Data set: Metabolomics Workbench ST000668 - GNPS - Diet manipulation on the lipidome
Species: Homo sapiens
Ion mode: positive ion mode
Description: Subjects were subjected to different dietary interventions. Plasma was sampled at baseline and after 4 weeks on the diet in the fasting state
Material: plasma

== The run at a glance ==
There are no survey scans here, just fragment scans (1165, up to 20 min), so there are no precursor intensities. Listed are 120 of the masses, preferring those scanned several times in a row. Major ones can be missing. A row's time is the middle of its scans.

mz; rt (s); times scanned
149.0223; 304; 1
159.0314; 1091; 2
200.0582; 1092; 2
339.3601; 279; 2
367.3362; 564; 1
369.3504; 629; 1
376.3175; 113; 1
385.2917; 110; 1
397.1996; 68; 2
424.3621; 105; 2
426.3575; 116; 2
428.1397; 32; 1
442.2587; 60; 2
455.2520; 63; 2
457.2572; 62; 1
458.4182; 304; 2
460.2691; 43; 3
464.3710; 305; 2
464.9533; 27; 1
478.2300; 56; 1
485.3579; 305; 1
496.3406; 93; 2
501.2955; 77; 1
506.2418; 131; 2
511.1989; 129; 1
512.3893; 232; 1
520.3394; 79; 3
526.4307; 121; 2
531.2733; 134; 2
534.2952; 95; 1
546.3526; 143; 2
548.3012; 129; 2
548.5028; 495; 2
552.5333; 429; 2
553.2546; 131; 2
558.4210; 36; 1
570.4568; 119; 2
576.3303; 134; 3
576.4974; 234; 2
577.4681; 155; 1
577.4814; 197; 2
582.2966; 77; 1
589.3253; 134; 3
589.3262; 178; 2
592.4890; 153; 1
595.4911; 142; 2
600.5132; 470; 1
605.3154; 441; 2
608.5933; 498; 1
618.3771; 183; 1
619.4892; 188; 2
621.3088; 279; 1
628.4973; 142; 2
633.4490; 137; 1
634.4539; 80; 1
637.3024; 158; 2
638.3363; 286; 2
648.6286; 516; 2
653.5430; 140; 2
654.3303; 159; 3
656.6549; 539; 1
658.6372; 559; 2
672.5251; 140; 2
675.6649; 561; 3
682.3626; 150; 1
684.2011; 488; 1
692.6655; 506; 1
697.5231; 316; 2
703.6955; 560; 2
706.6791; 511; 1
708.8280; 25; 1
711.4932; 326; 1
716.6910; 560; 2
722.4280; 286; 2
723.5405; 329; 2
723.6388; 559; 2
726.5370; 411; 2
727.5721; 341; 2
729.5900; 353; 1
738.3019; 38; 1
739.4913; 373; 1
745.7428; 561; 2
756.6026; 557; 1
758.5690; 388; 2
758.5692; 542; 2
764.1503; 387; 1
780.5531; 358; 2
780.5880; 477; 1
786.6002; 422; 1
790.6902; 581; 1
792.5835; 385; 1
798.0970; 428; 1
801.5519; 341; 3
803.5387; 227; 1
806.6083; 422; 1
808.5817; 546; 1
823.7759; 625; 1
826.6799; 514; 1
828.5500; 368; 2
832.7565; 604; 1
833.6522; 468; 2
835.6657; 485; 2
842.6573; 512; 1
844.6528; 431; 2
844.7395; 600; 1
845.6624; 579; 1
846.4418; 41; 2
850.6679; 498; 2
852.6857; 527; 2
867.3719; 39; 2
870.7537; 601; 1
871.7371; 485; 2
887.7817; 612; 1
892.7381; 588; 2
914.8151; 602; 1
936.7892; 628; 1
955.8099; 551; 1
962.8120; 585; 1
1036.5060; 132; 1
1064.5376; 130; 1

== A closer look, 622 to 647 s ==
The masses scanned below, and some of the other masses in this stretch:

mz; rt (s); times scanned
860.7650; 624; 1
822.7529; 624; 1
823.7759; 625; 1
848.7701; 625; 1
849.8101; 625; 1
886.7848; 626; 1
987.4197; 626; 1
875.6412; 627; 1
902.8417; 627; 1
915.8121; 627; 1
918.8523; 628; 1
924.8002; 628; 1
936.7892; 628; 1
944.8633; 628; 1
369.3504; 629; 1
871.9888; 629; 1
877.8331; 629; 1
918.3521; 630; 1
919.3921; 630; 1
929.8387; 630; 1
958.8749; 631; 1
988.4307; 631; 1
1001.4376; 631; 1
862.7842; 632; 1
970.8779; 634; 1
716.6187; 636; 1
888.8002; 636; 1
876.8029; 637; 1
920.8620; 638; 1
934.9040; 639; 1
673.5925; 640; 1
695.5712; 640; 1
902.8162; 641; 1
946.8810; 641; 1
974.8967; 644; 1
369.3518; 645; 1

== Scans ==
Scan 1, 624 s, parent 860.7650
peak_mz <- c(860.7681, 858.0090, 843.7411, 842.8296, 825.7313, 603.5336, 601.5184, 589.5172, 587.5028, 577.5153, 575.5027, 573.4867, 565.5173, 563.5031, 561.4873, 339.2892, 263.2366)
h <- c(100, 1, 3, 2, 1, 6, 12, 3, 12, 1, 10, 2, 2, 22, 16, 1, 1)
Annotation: triacylglycerol; TG 51:3; C54H98O6; [M+NH4]+.
Peak assignments:
860.7681 precursor
843.7411 C54H99O6+ loss of NH3
603.5336 C39H71O4+
601.5184 C39H69O4+
589.5172 C38H69O4+
587.5028 C38H67O4+
577.5153 C37H69O4+
575.5027 C37H67O4+
573.4867 C37H65O4+
565.5173 C36H69O4+
563.5031 C36H67O4+
561.4873 C36H65O4+

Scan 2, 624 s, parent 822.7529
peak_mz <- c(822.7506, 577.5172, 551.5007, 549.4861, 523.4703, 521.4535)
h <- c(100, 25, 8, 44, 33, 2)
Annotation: [M+NH4]+ of TG 48:1, C51H96O6 (rule-based lipid annotation). Sum composition; the individual chains are not resolved.
Peak assignments:
822.7506 precursor
577.5172 C37H69O4+
551.5007 C35H67O4+
549.4861 C35H65O4+
523.4703 C33H63O4+

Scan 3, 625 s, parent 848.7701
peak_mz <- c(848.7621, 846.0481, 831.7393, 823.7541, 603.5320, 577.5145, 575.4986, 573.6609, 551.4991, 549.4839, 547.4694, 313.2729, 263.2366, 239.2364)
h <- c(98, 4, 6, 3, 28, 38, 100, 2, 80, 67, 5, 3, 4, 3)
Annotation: Level 3: TG 50:2 | C53H98O6 | [M+NH4]+.
Peak assignments:
848.7621 precursor
831.7393 C53H99O6+ loss of NH3
603.5320 C39H71O4+
577.5145 C37H69O4+
551.4991 C35H67O4+
549.4839 C35H65O4+
547.4694 C35H63O4+

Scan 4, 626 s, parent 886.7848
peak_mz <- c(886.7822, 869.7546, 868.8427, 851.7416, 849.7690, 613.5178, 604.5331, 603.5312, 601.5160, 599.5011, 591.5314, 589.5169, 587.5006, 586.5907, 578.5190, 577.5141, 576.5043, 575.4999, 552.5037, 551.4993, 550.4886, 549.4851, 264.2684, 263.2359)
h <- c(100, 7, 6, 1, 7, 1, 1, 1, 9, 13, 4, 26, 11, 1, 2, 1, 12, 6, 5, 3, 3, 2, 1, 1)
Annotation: triacylglycerol; TG 53:4; C56H100O6; [M+NH4]+.
Peak assignments:
886.7822 precursor
869.7546 C56H101O6+ loss of NH3
604.5331 C38H70NO4+
603.5312 C39H71O4+
601.5160 C39H69O4+
599.5011 C39H67O4+
591.5314 C38H71O4+
589.5169 C38H69O4+
587.5006 C38H67O4+
575.4999 C37H67O4+
551.4993 C35H67O4+
549.4851 C35H65O4+

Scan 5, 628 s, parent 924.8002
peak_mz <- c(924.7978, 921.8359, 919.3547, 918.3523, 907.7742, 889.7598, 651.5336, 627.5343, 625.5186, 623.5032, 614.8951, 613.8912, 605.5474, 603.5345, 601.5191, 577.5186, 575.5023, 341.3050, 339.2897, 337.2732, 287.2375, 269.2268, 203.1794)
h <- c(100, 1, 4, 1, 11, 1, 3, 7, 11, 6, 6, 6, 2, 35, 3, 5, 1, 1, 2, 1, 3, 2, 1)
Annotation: Lipid: TG 56:6 (C59H102O6, [M+NH4]+).
Peak assignments:
924.7978 precursor
907.7742 C59H103O6+ loss of NH3
651.5336 C43H71O4+
627.5343 C41H71O4+
625.5186 C41H69O4+
623.5032 C41H67O4+
605.5474 C39H73O4+
603.5345 C39H71O4+
601.5191 C39H69O4+
577.5186 C37H69O4+
339.2897 C21H39O3+
287.2375 C20H31O+
269.2268 C20H29+
203.1794 C15H23+

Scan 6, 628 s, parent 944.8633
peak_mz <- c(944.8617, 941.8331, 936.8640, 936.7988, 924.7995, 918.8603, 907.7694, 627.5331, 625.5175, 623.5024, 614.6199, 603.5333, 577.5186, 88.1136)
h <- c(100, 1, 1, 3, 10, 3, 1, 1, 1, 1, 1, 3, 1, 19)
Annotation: The ion is C60H114NO6+.

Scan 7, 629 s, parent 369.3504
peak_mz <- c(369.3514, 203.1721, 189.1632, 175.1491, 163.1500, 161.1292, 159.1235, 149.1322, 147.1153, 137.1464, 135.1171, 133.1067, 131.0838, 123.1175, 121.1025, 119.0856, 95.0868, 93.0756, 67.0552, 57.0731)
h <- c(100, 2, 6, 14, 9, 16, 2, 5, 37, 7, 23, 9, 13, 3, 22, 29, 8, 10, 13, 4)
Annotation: The ion is C27H45+. This scan alone may not settle the call.

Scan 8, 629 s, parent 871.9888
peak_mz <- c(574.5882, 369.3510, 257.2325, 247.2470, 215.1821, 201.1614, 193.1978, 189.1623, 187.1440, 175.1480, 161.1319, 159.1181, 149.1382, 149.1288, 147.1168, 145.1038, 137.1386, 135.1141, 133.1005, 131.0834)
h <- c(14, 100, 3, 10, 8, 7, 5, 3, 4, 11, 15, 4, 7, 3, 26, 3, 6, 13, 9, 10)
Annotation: Small ions: 161.1319 C12H17+, 147.1168 C11H15+, 133.1005 C10H13+. Formula: undetermined. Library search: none.

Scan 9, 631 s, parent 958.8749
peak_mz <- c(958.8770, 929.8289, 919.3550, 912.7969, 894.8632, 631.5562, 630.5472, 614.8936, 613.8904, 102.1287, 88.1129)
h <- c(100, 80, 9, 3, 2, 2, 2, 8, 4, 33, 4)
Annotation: Ion formula probably C61H116NO6+.

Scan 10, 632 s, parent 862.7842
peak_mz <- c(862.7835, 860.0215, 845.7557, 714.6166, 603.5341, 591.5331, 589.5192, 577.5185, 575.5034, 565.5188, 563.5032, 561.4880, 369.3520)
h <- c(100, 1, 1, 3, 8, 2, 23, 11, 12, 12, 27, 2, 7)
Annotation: Level 3: TG 51:2 | C54H100O6 | [M+NH4]+.
Peak assignments:
862.7835 precursor
845.7557 C54H101O6+ loss of NH3
603.5341 C39H71O4+
591.5331 C38H71O4+
589.5192 C38H69O4+
577.5185 C37H69O4+
575.5034 C37H67O4+
565.5188 C36H69O4+
563.5032 C36H67O4+
561.4880 C36H65O4+
369.3520 C27H45+

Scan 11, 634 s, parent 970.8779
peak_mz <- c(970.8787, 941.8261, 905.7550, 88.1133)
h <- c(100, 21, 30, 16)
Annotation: Ion formula probably C62H116NO6+. This scan alone may not settle the call.

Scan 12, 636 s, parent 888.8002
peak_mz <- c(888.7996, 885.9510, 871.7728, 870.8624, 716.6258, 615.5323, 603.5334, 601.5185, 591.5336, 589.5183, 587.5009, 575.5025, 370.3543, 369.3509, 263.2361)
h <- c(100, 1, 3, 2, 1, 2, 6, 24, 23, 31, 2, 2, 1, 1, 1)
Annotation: triacylglycerol; TG 53:3; C56H102O6; [M+NH4]+. Only the total of carbons and double bonds is known.
Peak assignments:
888.7996 precursor
871.7728 C56H103O6+ loss of NH3
615.5323 C40H71O4+
603.5334 C39H71O4+
601.5185 C39H69O4+
591.5336 C38H71O4+
589.5183 C38H69O4+
587.5009 C38H67O4+
575.5025 C37H67O4+

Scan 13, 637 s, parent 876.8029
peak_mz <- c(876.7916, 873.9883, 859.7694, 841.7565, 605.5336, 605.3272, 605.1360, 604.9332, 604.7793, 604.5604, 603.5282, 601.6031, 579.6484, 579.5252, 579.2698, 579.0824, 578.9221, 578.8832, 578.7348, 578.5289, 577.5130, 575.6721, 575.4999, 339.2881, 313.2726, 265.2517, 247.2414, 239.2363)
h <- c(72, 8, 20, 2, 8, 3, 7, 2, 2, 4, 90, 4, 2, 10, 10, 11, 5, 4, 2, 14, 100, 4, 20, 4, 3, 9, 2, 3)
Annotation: Level 3: TG 52:2 | C55H102O6 | [M+NH4]+.
Peak assignments:
876.7916 precursor
859.7694 C55H103O6+ loss of NH3
575.4999 C37H67O4+
339.2881 C21H39O3+
265.2517 C18H33O+

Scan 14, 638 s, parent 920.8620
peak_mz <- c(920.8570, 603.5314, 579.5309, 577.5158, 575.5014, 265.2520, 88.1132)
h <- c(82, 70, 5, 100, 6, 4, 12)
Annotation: C58H114NO6+; most likely C58H110O6 as [M+NH4]+. No structure assigned. Confidence 0.89.
Peak assignments:
920.8570 precursor
579.5309 C37H71O4+
577.5158 C37H69O4+

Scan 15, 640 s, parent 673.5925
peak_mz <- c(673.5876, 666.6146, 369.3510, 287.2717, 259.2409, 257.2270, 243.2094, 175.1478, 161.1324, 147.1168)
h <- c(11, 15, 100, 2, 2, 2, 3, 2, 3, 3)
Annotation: A weak lead: CE 18:1, C45H78O2, [M+Na]+. This scan alone may not settle the call. Confidence 0.67.

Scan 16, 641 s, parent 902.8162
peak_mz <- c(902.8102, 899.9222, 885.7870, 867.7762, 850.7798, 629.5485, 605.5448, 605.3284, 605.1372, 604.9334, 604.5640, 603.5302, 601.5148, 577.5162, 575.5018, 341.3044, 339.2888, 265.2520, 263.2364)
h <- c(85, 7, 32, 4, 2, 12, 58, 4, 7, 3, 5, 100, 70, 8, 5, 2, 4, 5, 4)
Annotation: Lipid: TG 54:3 (C57H104O6, [M+NH4]+). Sum composition; the individual chains are not resolved.
Peak assignments:
902.8102 precursor
885.7870 C57H105O6+ loss of NH3
867.7762 C57H103O5+ loss of H2O + NH3
629.5485 C41H73O4+
604.5640 C39H74NO3+
603.5302 C39H71O4+
601.5148 C39H69O4+
577.5162 C37H69O4+
575.5018 C37H67O4+
339.2888 C21H39O3+
265.2520 C18H33O+
263.2364 C18H31O+

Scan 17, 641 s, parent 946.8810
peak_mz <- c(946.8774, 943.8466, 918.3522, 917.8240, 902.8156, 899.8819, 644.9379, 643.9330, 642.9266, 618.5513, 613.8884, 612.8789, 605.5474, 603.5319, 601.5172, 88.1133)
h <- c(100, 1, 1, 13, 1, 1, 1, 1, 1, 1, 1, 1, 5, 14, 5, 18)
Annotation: Ion formula probably C60H116NO6+.

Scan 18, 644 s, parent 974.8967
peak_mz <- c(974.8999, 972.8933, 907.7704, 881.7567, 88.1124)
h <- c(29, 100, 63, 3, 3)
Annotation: Ion formula probably C62H118NO6+.

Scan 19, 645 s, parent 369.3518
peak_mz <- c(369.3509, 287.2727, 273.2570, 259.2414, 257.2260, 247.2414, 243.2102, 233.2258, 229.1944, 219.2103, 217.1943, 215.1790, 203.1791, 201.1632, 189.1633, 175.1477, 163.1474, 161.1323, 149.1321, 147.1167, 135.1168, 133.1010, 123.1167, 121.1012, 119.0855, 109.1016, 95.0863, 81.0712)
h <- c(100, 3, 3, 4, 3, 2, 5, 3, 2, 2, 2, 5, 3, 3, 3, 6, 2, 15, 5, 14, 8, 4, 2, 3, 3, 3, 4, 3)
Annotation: The ion is C27H45+. Confidence 1.00.
Peak assignments:
369.3509 precursor
287.2727 C21H35+ loss of C6H10
273.2570 C20H33+ loss of C7H12
259.2414 C19H31+
257.2260 C19H29+
247.2414 C18H31+
243.2102 C18H27+
233.2258 C17H29+
229.1944 C17H25+
219.2103 C16H27+
217.1943 C16H25+
215.1790 C16H23+
203.1791 C15H23+
201.1632 C15H21+
189.1633 C14H21+
175.1477 C13H19+
163.1474 C12H19+
161.1323 C12H17+
149.1321 C11H17+
147.1167 C11H15+
135.1168 C10H15+
133.1010 C10H13+
123.1167 C9H15+
121.1012 C9H13+
119.0855 C9H11+
109.1016 C8H13+
95.0863 C7H11+

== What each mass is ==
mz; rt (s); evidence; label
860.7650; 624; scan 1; TG 51:3, C54H98O6 [M+NH4]+
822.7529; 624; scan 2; TG 48:1, C51H96O6 [M+NH4]+
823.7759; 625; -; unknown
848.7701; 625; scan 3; TG 50:2, C53H98O6 [M+NH4]+
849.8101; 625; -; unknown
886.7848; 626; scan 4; TG 53:4, C56H100O6 [M+NH4]+
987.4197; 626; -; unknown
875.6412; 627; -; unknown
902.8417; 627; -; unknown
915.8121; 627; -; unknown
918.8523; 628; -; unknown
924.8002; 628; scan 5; TG 56:6, C59H102O6 [M+NH4]+
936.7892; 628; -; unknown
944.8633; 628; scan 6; probably C60H114NO6+
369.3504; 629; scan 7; probably C27H45+
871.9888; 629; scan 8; unknown
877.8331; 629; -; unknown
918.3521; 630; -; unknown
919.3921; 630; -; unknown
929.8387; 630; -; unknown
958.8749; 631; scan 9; tentatively C61H116NO6+
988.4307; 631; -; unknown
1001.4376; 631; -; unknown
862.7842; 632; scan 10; TG 51:2, C54H100O6 [M+NH4]+
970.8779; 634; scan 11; tentatively C62H116NO6+
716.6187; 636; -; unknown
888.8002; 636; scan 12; TG 53:3, C56H102O6 [M+NH4]+
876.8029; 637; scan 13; TG 52:2, C55H102O6 [M+NH4]+
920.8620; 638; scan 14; probably C58H110O6 [M+NH4]+
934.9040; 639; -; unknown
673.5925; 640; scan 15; tentatively CE 18:1, C45H78O2 [M+Na]+
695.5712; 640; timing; probably [M+2Na-H]+ of the molecule that gives 673.5925 (tentatively CE 18:1)
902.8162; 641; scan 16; TG 54:3, C57H104O6 [M+NH4]+
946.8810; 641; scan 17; tentatively C60H116NO6+
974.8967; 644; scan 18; perhaps an isotope peak of C62H118NO6+
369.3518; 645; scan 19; C27H45+

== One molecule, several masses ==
- At 640 s, 2 masses probably come from one molecule, tentatively CE 18:1 (C45H78O2): 673.5925 [M+Na]+ and 695.5712 [M+2Na-H]+.